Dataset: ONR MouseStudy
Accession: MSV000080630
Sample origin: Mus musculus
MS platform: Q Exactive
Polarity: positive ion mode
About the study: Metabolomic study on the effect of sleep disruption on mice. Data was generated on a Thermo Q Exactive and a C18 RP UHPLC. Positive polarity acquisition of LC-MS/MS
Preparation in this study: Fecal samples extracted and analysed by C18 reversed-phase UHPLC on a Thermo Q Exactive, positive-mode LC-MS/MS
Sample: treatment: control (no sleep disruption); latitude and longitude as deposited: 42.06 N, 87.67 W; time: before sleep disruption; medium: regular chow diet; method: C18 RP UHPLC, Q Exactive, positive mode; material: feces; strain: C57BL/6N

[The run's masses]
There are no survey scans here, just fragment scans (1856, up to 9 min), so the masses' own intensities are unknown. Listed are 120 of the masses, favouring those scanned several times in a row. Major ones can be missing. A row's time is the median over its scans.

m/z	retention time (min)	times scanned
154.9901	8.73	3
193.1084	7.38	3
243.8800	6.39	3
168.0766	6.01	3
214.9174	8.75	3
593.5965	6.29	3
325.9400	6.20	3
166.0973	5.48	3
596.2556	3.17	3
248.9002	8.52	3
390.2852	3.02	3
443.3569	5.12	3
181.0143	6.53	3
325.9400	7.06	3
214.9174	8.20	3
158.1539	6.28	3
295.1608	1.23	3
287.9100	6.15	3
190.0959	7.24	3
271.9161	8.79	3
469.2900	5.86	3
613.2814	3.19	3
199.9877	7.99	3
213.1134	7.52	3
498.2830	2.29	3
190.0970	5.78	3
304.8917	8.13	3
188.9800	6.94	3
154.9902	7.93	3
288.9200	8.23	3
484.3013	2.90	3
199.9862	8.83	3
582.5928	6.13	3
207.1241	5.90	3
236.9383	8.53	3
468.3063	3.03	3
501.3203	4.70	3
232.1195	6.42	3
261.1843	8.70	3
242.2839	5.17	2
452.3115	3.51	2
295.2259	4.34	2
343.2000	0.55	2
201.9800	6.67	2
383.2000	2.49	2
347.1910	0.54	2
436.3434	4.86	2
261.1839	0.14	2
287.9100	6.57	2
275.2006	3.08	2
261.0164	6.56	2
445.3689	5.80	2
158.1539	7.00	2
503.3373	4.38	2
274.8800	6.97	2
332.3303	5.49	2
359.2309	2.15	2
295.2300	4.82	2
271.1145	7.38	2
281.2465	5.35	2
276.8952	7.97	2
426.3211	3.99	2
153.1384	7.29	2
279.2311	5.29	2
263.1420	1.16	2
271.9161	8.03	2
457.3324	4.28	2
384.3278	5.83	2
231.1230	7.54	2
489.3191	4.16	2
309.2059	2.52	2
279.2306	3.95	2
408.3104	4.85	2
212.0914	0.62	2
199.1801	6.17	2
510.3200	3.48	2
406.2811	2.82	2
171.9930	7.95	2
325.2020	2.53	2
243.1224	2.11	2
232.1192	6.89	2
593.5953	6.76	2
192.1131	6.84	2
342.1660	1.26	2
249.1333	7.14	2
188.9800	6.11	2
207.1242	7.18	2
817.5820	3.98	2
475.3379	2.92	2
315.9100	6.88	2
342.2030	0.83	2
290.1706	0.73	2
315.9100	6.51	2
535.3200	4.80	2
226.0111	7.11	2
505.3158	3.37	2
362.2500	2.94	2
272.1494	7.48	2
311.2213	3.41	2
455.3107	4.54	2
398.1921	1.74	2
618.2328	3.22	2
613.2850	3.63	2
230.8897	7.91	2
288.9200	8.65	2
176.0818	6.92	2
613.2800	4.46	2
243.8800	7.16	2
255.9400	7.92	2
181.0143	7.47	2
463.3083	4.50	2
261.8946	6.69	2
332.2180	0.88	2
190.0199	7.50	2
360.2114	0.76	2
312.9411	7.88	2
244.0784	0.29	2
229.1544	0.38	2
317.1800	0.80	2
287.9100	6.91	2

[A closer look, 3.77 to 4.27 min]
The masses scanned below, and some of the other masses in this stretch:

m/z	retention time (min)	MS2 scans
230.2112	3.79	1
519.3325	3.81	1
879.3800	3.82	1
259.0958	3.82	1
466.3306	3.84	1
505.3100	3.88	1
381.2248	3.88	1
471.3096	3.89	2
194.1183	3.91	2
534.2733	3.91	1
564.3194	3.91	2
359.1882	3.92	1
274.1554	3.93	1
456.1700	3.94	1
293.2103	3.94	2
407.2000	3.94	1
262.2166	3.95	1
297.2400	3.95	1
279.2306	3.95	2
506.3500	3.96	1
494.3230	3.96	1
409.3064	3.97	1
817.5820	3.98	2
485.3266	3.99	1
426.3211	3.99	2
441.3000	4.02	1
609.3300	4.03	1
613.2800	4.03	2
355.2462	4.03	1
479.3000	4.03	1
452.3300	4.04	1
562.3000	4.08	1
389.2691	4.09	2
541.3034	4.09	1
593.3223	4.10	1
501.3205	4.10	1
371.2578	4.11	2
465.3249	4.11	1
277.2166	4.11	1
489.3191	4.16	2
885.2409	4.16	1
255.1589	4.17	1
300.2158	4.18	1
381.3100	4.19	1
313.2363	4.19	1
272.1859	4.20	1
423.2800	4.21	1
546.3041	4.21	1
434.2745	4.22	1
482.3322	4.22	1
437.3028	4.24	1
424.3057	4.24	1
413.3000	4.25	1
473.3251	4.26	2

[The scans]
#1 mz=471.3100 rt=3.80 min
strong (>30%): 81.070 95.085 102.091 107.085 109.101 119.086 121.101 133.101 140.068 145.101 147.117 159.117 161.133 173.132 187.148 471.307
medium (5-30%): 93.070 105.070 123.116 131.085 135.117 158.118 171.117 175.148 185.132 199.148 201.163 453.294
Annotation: Composition C29H43O5+; not identified further. (p = 0.91).
Assigned peaks:
- 471.307 C29H43O5+ (precursor)
- 201.163 C15H21+
- 199.148 C15H19+
- 187.148 C14H19+
- 185.132 C14H17+
- 175.148 C13H19+
- 173.132 C13H17+
- 171.117 C13H15+
- 161.133 C12H17+
- 159.117 C12H15+
- 147.117 C11H15+
- 145.101 C11H13+
- 135.117 C10H15+
- 133.101 C10H13+
- 131.085 C10H11+
- 123.116 C9H15+
- 119.086 C9H11+
- 109.101 C8H13+
- 107.085 C8H11+
- 105.070 C8H9+
- 95.085 C7H11+
- 93.070 C7H9+
- 81.070 C6H9+

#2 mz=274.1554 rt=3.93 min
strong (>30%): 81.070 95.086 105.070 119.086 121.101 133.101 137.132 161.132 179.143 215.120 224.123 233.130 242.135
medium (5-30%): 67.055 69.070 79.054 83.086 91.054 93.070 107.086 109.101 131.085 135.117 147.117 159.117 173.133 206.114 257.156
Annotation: Low-mass fragments fit 173.133 C13H17+, 161.132 C12H17+, 159.117 C12H15+, 147.117 C11H15+, 137.132 C10H17+, 135.117 C10H15+, 133.101 C10H13+, 131.085 C10H11+, 119.086 C9H11+, 109.101 C8H13+, 107.086 C8H11+, 105.070 C8H9+, 95.086 C7H11+, 93.070 C7H9+, 91.054 C7H7+, 83.086 C6H11+, 81.070 C6H9+, 79.054 C6H7+, 69.070 C5H9+, 67.055 C5H7+. Formula candidates: C15H20N3O2+ 0.11. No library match.

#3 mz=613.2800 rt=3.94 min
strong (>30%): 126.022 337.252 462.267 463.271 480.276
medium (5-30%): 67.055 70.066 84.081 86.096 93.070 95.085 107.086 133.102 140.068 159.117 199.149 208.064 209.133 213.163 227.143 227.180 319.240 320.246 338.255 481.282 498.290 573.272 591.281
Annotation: [M+NH4]+ of C26H45NO10S2; a weak lead is 3-Sulfocholyltaurine, CC(CCC(=O)NCCS(=O)(=O)O)C1CCC2C3C(O)CC4CC(OS(=O)(=O)O)CCC4(C)C3CC(O)C12C or something close to it. (p = 0.52). Likely class: Steroids and steroid derivatives.
Possible structures for C26H45NO10S2 [M+NH4]+ (probability):
- 3-Sulfocholyltaurine, CC(CCC(=O)NCCS(=O)(=O)O)C1CCC2C3C(O)CC4CC(OS(=O)(=O)O)CCC4(C)C3CC(O)C12C 0.28
- CC(CCC(=O)NCCS(=O)(=O)O)C1CCC2C3C(OS(=O)(=O)O)CC4CC(O)CCC4(C)C3CC(O)C12C 0.14
- CC(CCC(=O)NCCS(=O)(=O)O)C1CCC2C3C(O)CC4CC(O)CCC4(C)C3CC(OS(=O)(=O)O)C12C (in silico) 0.03
- other 0.55
Assigned peaks:
- 573.272 C25H49O10S2+ (CN2 lost)
- 498.290 C23H48NO6S2+ (C3HNO4 lost)
- 227.180 C17H23+
- 227.143 C16H19O+
- 213.163 C16H21+
- 208.064 C7H14NO4S+
- 199.149 C15H19+
- 159.117 C12H15+
- 133.102 C10H13+
- 126.022 C2H8NO3S+
- 107.086 C8H11+
- 95.085 C7H11+
- 93.070 C7H9+
- 86.096 C5H12N+
- 84.081 C5H10N+
- 70.066 C4H8N+
- 67.055 C5H7+

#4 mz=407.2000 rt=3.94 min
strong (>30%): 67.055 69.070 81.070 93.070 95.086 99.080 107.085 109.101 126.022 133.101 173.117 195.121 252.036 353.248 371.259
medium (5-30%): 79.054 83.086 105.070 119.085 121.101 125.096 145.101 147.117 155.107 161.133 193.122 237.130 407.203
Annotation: Low-mass fragments fit 161.133 C12H17+, 147.117 C11H15+, 145.101 C11H13+, 133.101 C10H13+, 119.085 C9H11+, 109.101 C8H13+, 107.085 C8H11+, 105.070 C8H9+, 95.086 C7H11+, 93.070 C7H9+, 83.086 C6H11+, 81.070 C6H9+, 79.054 C6H7+, 69.070 C5H9+, 67.055 C5H7+. Formula candidates: C21H31N2O4S+ 0.15. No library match.

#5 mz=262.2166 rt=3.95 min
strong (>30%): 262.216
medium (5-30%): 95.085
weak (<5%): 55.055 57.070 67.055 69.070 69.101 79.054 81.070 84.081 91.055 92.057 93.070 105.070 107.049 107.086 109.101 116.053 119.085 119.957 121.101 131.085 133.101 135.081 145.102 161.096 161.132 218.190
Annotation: Best ion formula, uncertain: C17H28NO+. (p = 0.80).
Assigned peaks:
- 262.216 C17H28NO+ (precursor)
- 218.190 C15H24N+ (C2H4O lost)
- 161.132 C12H17+ (C5H11NO lost)
- 161.096 C11H13O+ (C6H15N lost)
- 145.102 C11H13+ (C6H15NO lost)
- 135.081 C9H11O+ (C8H17N lost)
- 133.101 C10H13+ (C7H15NO lost)
- 131.085 C10H11+ (C7H17NO lost)
- 119.085 C9H11+ (C8H17NO lost)
- 109.101 C8H13+ (C9H15NO lost)
- 107.086 C8H11+ (C9H17NO lost)
- 107.049 C7H7O+ (C10H21N lost)
- 105.070 C8H9+ (C9H19NO lost)
- 95.085 C7H11+ (C10H17NO lost)
- 93.070 C7H9+ (C10H19NO lost)
- 91.055 C7H7+ (C10H21NO lost)
- 84.081 C5H10N+ (C12H18O lost)
- 81.070 C6H9+ (C11H19NO lost)
- 79.054 C6H7+ (C11H21NO lost)
- 69.070 C5H9+ (C12H19NO lost)
- 67.055 C5H7+ (C12H21NO lost)
- 57.070 C4H9+
- 55.055 C4H7+

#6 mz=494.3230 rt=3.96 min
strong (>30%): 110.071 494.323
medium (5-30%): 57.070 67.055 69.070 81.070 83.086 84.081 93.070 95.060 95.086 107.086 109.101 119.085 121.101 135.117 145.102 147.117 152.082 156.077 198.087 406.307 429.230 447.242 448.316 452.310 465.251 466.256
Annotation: Best ion formula, uncertain: C31H44NO4+. Another ion of the same compound would help confirm this.

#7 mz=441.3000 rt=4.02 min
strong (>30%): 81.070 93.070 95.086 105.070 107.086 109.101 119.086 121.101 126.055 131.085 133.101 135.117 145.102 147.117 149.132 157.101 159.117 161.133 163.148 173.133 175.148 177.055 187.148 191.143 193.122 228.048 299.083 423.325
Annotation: Low-mass fragments fit 173.133 C13H17+, 163.148 C12H19+, 161.133 C12H17+, 159.117 C12H15+, 157.101 C12H13+, 149.132 C11H17+, 147.117 C11H15+, 145.102 C11H13+, 135.117 C10H15+, 133.101 C10H13+, 131.085 C10H11+, 119.086 C9H11+, 109.101 C8H13+, 107.086 C8H11+, 105.070 C8H9+, 95.086 C7H11+, 93.070 C7H9+, 81.070 C6H9+. No confident formula. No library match.

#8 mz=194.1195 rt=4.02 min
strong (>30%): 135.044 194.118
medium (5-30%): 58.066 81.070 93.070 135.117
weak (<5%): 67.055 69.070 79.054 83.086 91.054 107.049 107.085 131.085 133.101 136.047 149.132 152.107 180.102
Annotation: Low-mass fragments fit 133.101 C10H13+, 93.070 C7H9+, 81.070 C6H9+, 79.054 C6H7+, 67.055 C5H7+, 58.066 C3H8N+. No confident formula. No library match.

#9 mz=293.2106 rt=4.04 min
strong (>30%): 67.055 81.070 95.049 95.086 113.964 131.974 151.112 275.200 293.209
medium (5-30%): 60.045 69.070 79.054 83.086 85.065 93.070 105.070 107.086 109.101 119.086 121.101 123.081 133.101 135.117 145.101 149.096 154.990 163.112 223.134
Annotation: Composition C18H29O3+; not identified further. (p = 1.00).
Assigned peaks:
- 293.209 C18H29O3+ (precursor)
- 275.200 C18H27O2+ (H2O lost)
- 223.134 C13H19O3+ (C5H10 lost)
- 163.112 C11H15O+ (C7H14O2 lost)
- 151.112 C10H15O+ (C8H14O2 lost)
- 149.096 C10H13O+ (C8H16O2 lost)
- 145.101 C11H13+ (C7H16O3 lost)
- 135.117 C10H15+ (C8H14O3 lost)
- 133.101 C10H13+ (C8H16O3 lost)
- 123.081 C8H11O+ (C10H18O2 lost)
- 119.086 C9H11+ (C9H18O3 lost)
- 109.101 C8H13+ (C10H16O3 lost)
- 107.086 C8H11+ (C10H18O3 lost)
- 105.070 C8H9+ (C10H20O3 lost)
- 95.086 C7H11+ (C11H18O3 lost)
- 95.049 C6H7O+ (C12H22O2 lost)
- 93.070 C7H9+
- 85.065 C5H9O+
- 83.086 C6H11+
- 81.070 C6H9+
- 79.054 C6H7+
- 69.070 C5H9+
- 67.055 C5H7+

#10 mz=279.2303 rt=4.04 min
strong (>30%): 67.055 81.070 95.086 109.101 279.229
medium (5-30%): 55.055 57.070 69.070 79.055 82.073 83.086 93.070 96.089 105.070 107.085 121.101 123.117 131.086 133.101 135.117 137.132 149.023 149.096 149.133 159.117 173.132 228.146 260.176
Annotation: Composition C18H31O2+; not identified further. (p = 1.00). Likely class: Fatty Acyls.
Assigned peaks:
- 279.229 C18H31O2+ (precursor)
- 149.133 C11H17+ (C7H14O2 lost)
- 149.096 C10H13O+ (C8H18O lost)
- 137.132 C10H17+ (C8H14O2 lost)
- 135.117 C10H15+ (C8H16O2 lost)
- 133.101 C10H13+ (C8H18O2 lost)
- 131.086 C10H11+
- 123.117 C9H15+ (C9H16O2 lost)
- 109.101 C8H13+ (C10H18O2 lost)
- 107.085 C8H11+ (C10H20O2 lost)
- 105.070 C8H9+ (C10H22O2 lost)
- 95.086 C7H11+ (C11H20O2 lost)
- 93.070 C7H9+ (C11H22O2 lost)
- 83.086 C6H11+ (C12H20O2 lost)
- 81.070 C6H9+ (C12H22O2 lost)
- 79.055 C6H7+
- 69.070 C5H9+
- 67.055 C5H7+
- 57.070 C4H9+
- 55.055 C4H7+

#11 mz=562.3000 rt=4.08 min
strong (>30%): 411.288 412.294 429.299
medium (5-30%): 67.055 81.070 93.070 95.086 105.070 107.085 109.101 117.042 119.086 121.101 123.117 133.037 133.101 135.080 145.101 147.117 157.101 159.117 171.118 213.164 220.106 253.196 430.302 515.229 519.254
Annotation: Low-mass fragments fit 171.118 C13H15+, 159.117 C12H15+, 157.101 C12H13+, 147.117 C11H15+, 145.101 C11H13+, 133.101 C10H13+, 123.117 C9H15+, 119.086 C9H11+, 109.101 C8H13+, 107.085 C8H11+, 105.070 C8H9+, 95.086 C7H11+, 93.070 C7H9+, 81.070 C6H9+, 67.055 C5H7+. No confident formula. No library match.

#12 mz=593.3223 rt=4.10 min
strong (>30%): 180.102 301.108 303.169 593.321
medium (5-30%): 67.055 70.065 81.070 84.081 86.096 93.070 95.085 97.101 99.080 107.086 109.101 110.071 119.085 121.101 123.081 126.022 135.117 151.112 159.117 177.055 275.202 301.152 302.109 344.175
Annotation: Low-mass fragments fit 159.117 C12H15+, 135.117 C10H15+, 119.085 C9H11+, 109.101 C8H13+, 107.086 C8H11+, 97.101 C7H13+, 95.085 C7H11+, 93.070 C7H9+, 86.096 C5H12N+, 84.081 C5H10N+, 81.070 C6H9+, 70.065 C4H8N+, 67.055 C5H7+. No confident formula. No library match.

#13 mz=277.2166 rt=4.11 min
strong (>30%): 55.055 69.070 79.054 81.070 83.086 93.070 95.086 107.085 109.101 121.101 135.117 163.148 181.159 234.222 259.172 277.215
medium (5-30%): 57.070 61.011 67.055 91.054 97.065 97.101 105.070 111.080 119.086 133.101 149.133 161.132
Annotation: Composition C18H29O2+; not identified further. (p = 1.00). Likely class: Fatty Acyls.
Assigned peaks:
- 277.215 C18H29O2+ (precursor)
- 181.159 C12H21O+ (C6H8O lost)
- 163.148 C12H19+ (C6H10O2 lost)
- 161.132 C12H17+ (C6H12O2 lost)
- 149.133 C11H17+ (C7H12O2 lost)
- 135.117 C10H15+ (C8H14O2 lost)
- 133.101 C10H13+ (C8H16O2 lost)
- 119.086 C9H11+ (C9H18O2 lost)
- 111.080 C7H11O+ (C11H18O lost)
- 109.101 C8H13+ (C10H16O2 lost)
- 107.085 C8H11+ (C10H18O2 lost)
- 105.070 C8H9+ (C10H20O2 lost)
- 97.101 C7H13+ (C11H16O2 lost)
- 97.065 C6H9O+ (C12H20O lost)
- 95.086 C7H11+ (C11H18O2 lost)
- 93.070 C7H9+ (C11H20O2 lost)
- 91.054 C7H7+ (C11H22O2 lost)
- 83.086 C6H11+ (C12H18O2 lost)
- 81.070 C6H9+ (C12H20O2 lost)
- 79.054 C6H7+ (C12H22O2 lost)
- 69.070 C5H9+
- 67.055 C5H7+
- 57.070 C4H9+
- 55.055 C4H7+

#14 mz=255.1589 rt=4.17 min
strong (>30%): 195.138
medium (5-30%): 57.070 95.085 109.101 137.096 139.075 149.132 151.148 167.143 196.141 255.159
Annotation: Ion C14H23O4+, likely [M+H]+ of C14H22O4; structure open. (p = 0.91).
Assigned peaks:
- 255.159 C14H23O4+ (precursor)
- 195.138 C12H19O2+ (C2H4O2 lost)
- 167.143 C11H19O+ (C3H4O3 lost)
- 151.148 C11H19+ (C3H4O4 lost)
- 149.132 C11H17+ (C3H6O4 lost)
- 139.075 C8H11O2+ (C6H12O2 lost)
- 137.096 C9H13O+ (C5H10O3 lost)
- 109.101 C8H13+ (C6H10O4 lost)
- 95.085 C7H11+ (C7H12O4 lost)
- 57.070 C4H9+ (C10H14O4 lost)

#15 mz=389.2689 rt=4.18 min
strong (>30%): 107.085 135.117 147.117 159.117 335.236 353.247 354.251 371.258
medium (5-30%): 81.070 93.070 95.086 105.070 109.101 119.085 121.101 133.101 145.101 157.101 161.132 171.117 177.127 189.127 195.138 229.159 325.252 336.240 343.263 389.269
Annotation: Composition C24H37O4+; not identified further. (p = 1.00). Likely class: Steroids and steroid derivatives.
Assigned peaks:
- 389.269 C24H37O4+ (precursor)
- 371.258 C24H35O3+ (H2O lost)
- 353.247 C24H33O2+ (2 H2O lost)
- 343.263 C23H35O2+ (CH2O2 lost)
- 335.236 C24H31O+ (3 H2O lost)
- 325.252 C23H33O+ (CH2O2 + H2O lost)
- 229.159 C16H21O+ (C8H16O3 lost)
- 195.138 C12H19O2+ (C12H18O2 lost)
- 189.127 C13H17O+
- 177.127 C12H17O+
- 171.117 C13H15+
- 161.132 C12H17+
- 159.117 C12H15+
- 157.101 C12H13+
- 147.117 C11H15+
- 145.101 C11H13+
- 135.117 C10H15+
- 133.101 C10H13+
- 119.085 C9H11+
- 109.101 C8H13+
- 107.085 C8H11+
- 105.070 C8H9+
- 95.086 C7H11+
- 93.070 C7H9+
- 81.070 C6H9+

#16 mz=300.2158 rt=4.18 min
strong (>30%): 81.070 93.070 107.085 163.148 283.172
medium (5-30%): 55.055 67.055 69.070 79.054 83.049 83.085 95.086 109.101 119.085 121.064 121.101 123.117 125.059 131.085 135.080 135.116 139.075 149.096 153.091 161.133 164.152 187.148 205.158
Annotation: Ion C16H30NO4+, likely [M+NH4]+ of C16H26O4; structure open. (p = 0.99).
Assigned peaks:
- 205.158 C14H21O+
- 187.148 C14H19+
- 163.148 C12H19+ (C4H11NO4 lost)
- 161.133 C12H17+
- 153.091 C9H13O2+ (C7H17NO2 lost)
- 149.096 C10H13O+
- 139.075 C8H11O2+ (C8H19NO2 lost)
- 135.116 C10H15+ (C6H15NO4 lost)
- 135.080 C9H11O+
- 131.085 C10H11+
- 125.059 C7H9O2+ (C9H21NO2 lost)
- 123.117 C9H15+ (C7H15NO4 lost)
- 121.064 C8H9O+
- 119.085 C9H11+
- 109.101 C8H13+ (C8H17NO4 lost)
- 107.085 C8H11+ (C8H19NO4 lost)
- 95.086 C7H11+
- 93.070 C7H9+
- 83.085 C6H11+
- 83.049 C5H7O+
- 81.070 C6H9+
- 79.054 C6H7+
- 69.070 C5H9+
- 67.055 C5H7+
- 55.055 C4H7+

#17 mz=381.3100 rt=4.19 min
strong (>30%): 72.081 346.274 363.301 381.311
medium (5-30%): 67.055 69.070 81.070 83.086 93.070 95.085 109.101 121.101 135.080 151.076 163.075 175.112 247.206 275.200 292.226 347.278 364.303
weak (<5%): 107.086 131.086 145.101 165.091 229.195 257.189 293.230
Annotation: Ion C22H41N2O3+, likely [M+H]+ of C22H40N2O3; structure open. (p = 0.94).
Assigned peaks:
- 381.311 C22H41N2O3+ (precursor)
- 363.301 C22H39N2O2+ (H2O lost)
- 346.274 C22H36NO2+ (H2O + NH3 lost)
- 292.226 C18H30NO2+ (C4H11NO lost)
- 247.206 C17H27O+ (C5H14N2O2 lost)
- 175.112 C12H15O+
- 165.091 C10H13O2+
- 163.075 C10H11O2+
- 151.076 C9H11O2+
- 145.101 C11H13+
- 135.080 C9H11O+
- 131.086 C10H11+
- 109.101 C8H13+
- 107.086 C8H11+
- 95.085 C7H11+
- 93.070 C7H9+
- 83.086 C6H11+
- 81.070 C6H9+
- 72.081 C4H10N+
- 69.070 C5H9+
- 67.055 C5H7+

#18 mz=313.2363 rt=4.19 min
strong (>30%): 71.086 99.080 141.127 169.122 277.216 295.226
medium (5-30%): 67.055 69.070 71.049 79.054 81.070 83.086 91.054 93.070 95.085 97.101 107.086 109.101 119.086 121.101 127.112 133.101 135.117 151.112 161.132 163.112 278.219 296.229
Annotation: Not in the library, but it fragments like FA 18:2;O offset by +15.9949 = +O. Ion C18H33O4+, neutral C18H32O4. Reads as an extra oxygen (hydroxylated or oxidized form). The formula is firmer than the structure.
Assigned peaks:
- 295.226 C18H31O3+ (H2O lost)
- 277.216 C18H29O2+ (2 H2O lost)
- 169.122 C10H17O2+ (C8H16O2 lost)
- 163.112 C11H15O+
- 161.132 C12H17+
- 151.112 C10H15O+ (C8H18O3 lost)
- 135.117 C10H15+ (C8H18O4 lost)
- 133.101 C10H13+
- 127.112 C8H15O+ (C10H18O3 lost)
- 119.086 C9H11+
- 109.101 C8H13+
- 107.086 C8H11+
- 99.080 C6H11O+
- 97.101 C7H13+
- 95.085 C7H11+
- 93.070 C7H9+
- 91.054 C7H7+
- 83.086 C6H11+
- 81.070 C6H9+
- 79.054 C6H7+
- 71.086 C5H11+
- 71.049 C4H7O+
- 69.070 C5H9+
- 67.055 C5H7+

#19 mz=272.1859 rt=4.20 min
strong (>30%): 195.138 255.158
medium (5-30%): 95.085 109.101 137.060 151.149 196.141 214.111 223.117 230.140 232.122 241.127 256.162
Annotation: Appears at about the same time as scan 14, and the two masses fit one molecule, C14H22O4, as [M+H]+ there and [M+NH4]+ here. The ion is then C14H26NO4+.
Possible structures for C14H22O4 [M+NH4]+ (probability):
- CCC1(C(C)C)OC(=O)C(=C(C)OC(C)=O)C1C 0.16
- CC(C)(C)CC(C)(C)C1=CC(=O)OC1CC(=O)O 0.06
- CCC1(CC)OC(=O)C(=C(C)OC(C)=O)C1(C)C 0.05
- other 0.73
Assigned peaks:
- 255.158 C14H23O4+ (NH3 lost)
- 230.140 C11H20NO4+ (C3H6 lost)
- 195.138 C12H19O2+ (C2H7NO2 lost)
- 151.149 C11H19+ (C3H7NO4 lost)
- 137.060 C8H9O2+
- 109.101 C8H13+ (C6H13NO4 lost)
- 95.085 C7H11+ (C7H15NO4 lost)

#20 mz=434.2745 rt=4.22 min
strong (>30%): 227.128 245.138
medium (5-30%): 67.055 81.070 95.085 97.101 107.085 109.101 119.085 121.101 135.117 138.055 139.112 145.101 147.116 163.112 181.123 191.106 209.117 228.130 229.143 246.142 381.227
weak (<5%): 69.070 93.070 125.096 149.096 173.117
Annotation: Ion C21H40NO8+, likely [M+NH4]+ of C21H36O8; structure open. (p = 0.91).
Assigned peaks:
- 381.227 C21H33O6+ (2 H2O + NH3 lost)
- 245.138 C12H21O5+ (C9H19NO3 lost)
- 229.143 C12H21O4+
- 227.128 C12H19O4+
- 209.117 C12H17O3+
- 191.106 C12H15O2+
- 181.123 C11H17O2+
- 173.117 C9H17O3+
- 163.112 C11H15O+
- 149.096 C10H13O+
- 147.116 C11H15+
- 145.101 C11H13+
- 139.112 C9H15O+
- 135.117 C10H15+
- 125.096 C8H13O+
- 119.085 C9H11+
- 109.101 C8H13+
- 107.085 C8H11+
- 97.101 C7H13+
- 95.085 C7H11+
- 93.070 C7H9+
- 81.070 C6H9+
- 69.070 C5H9+
- 67.055 C5H7+

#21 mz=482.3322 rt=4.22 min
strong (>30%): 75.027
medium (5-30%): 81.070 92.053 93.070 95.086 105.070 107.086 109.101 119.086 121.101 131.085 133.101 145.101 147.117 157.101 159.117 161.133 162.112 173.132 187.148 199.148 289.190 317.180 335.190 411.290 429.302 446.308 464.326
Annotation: Ion C27H48NO4S+, likely [M+H]+ of C27H47NO4S; structure open. (p = 0.97). Likely class: Steroids and steroid derivatives.
Possible structures for C27H47NO4S [M+H]+ (probability):
- CSCCNC(=O)CCC(C)C1CCC2C3C(O)C(O)C4CC(O)CCC4(C)C3CCC12C 0.48
- CSCCNC(=O)CCC(C)C1CCC2C3C(O)CC4CC(O)CCC4(C)C3CC(O)C12C 0.04
- CSCCNC1CCC2(C)C(C1)CC(O)C1C2CC(O)C2(C)C(C(C)CCC(=O)O)CCC12 0.04
- other 0.44
Assigned peaks:
- 446.308 C27H44NO2S+ (2 H2O lost)
- 429.302 C24H45O4S+ (C3H3N lost)
- 411.290 C24H43O3S+ (C3H5NO lost)
- 335.190 C19H29NO2S+•
- 199.148 C15H19+
- 187.148 C14H19+
- 173.132 C13H17+
- 162.112 C7H16NO3+
- 161.133 C12H17+
- 159.117 C12H15+
- 157.101 C12H13+
- 147.117 C11H15+
- 145.101 C11H13+
- 133.101 C10H13+
- 131.085 C10H11+
- 119.086 C9H11+
- 109.101 C8H13+
- 107.086 C8H11+
- 105.070 C8H9+
- 95.086 C7H11+
- 93.070 C7H9+
- 92.053 C3H10NS+
- 81.070 C6H9+
- 75.027 C3H7S+

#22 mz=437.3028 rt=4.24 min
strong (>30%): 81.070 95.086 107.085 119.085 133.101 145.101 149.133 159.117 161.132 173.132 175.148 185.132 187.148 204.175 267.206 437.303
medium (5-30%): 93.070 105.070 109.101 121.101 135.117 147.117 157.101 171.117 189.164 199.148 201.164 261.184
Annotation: Composition C29H41O3+; not identified further. (p = 1.00).
Assigned peaks:
- 437.303 C29H41O3+ (precursor)
- 261.184 C17H25O2+ (C12H16O lost)
- 201.164 C15H21+
- 199.148 C15H19+
- 189.164 C14H21+
- 187.148 C14H19+
- 185.132 C14H17+
- 175.148 C13H19+
- 173.132 C13H17+
- 171.117 C13H15+
- 161.132 C12H17+
- 159.117 C12H15+
- 157.101 C12H13+
- 149.133 C11H17+
- 147.117 C11H15+
- 145.101 C11H13+
- 135.117 C10H15+
- 133.101 C10H13+
- 119.085 C9H11+
- 109.101 C8H13+
- 107.085 C8H11+
- 105.070 C8H9+
- 95.086 C7H11+
- 93.070 C7H9+
- 81.070 C6H9+

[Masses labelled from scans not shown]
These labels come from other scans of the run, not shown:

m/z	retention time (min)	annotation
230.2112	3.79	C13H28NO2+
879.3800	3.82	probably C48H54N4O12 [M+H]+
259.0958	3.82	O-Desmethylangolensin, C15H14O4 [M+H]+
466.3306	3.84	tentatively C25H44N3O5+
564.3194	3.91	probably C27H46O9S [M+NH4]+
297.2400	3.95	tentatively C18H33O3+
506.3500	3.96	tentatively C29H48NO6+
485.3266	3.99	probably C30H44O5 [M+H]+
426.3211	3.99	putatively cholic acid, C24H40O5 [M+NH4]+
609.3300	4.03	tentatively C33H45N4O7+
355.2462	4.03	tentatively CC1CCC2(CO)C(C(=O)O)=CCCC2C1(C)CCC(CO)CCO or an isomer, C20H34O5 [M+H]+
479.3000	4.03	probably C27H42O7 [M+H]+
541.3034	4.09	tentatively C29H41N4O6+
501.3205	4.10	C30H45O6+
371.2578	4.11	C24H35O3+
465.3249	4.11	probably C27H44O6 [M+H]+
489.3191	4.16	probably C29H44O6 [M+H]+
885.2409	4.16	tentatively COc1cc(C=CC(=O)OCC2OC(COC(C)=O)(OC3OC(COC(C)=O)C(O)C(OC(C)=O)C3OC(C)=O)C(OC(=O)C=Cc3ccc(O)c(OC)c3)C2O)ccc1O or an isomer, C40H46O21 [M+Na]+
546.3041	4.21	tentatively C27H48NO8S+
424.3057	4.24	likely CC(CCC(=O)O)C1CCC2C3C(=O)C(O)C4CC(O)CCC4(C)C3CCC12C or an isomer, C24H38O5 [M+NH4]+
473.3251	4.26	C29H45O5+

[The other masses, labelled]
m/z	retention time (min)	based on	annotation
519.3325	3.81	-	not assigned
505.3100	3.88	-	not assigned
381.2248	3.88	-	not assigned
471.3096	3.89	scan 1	C29H43O5+
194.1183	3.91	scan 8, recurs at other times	not assigned (perhaps background, or a peak's tail)
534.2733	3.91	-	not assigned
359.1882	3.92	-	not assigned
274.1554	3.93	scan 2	not assigned
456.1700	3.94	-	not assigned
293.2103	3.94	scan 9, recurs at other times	C18H29O3+ (perhaps background, or a peak's tail)
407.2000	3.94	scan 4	not assigned
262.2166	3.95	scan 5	tentatively C17H28NO+
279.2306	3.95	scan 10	C18H31O2+
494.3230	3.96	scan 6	tentatively C31H44NO4+
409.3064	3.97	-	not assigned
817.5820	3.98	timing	probably [2M+H]+ of the molecule that gives 426.3211 (putatively cholic acid)
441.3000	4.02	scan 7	not assigned
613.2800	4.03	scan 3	tentatively 3-Sulfocholyltaurine or an isomer, C26H45NO10S2 [M+NH4]+
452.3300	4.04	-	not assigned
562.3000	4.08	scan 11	not assigned
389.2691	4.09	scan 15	C24H37O4+
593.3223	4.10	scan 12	not assigned
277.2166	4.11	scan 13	C18H29O2+
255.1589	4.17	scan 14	probably C14H22O4 [M+H]+
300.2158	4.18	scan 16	probably C16H26O4 [M+NH4]+
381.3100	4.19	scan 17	probably C22H40N2O3 [M+H]+
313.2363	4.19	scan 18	C18H33O4+
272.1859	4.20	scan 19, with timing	probably [M+NH4]+ of the molecule that gives 255.1589 (C14H22O4)
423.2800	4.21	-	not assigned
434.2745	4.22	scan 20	probably C21H36O8 [M+NH4]+
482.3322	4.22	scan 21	probably C27H47NO4S [M+H]+
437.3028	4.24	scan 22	C29H41O3+
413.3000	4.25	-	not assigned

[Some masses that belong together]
- At 3.99 min, 2 masses probably come from one molecule, putatively cholic acid (C24H40O5): 426.3211 [M+NH4]+ and 817.5820 [2M+H]+.
- At 4.17 min, 2 masses probably come from one molecule, C14H22O4: 255.1589 [M+H]+ and 272.1859 [M+NH4]+.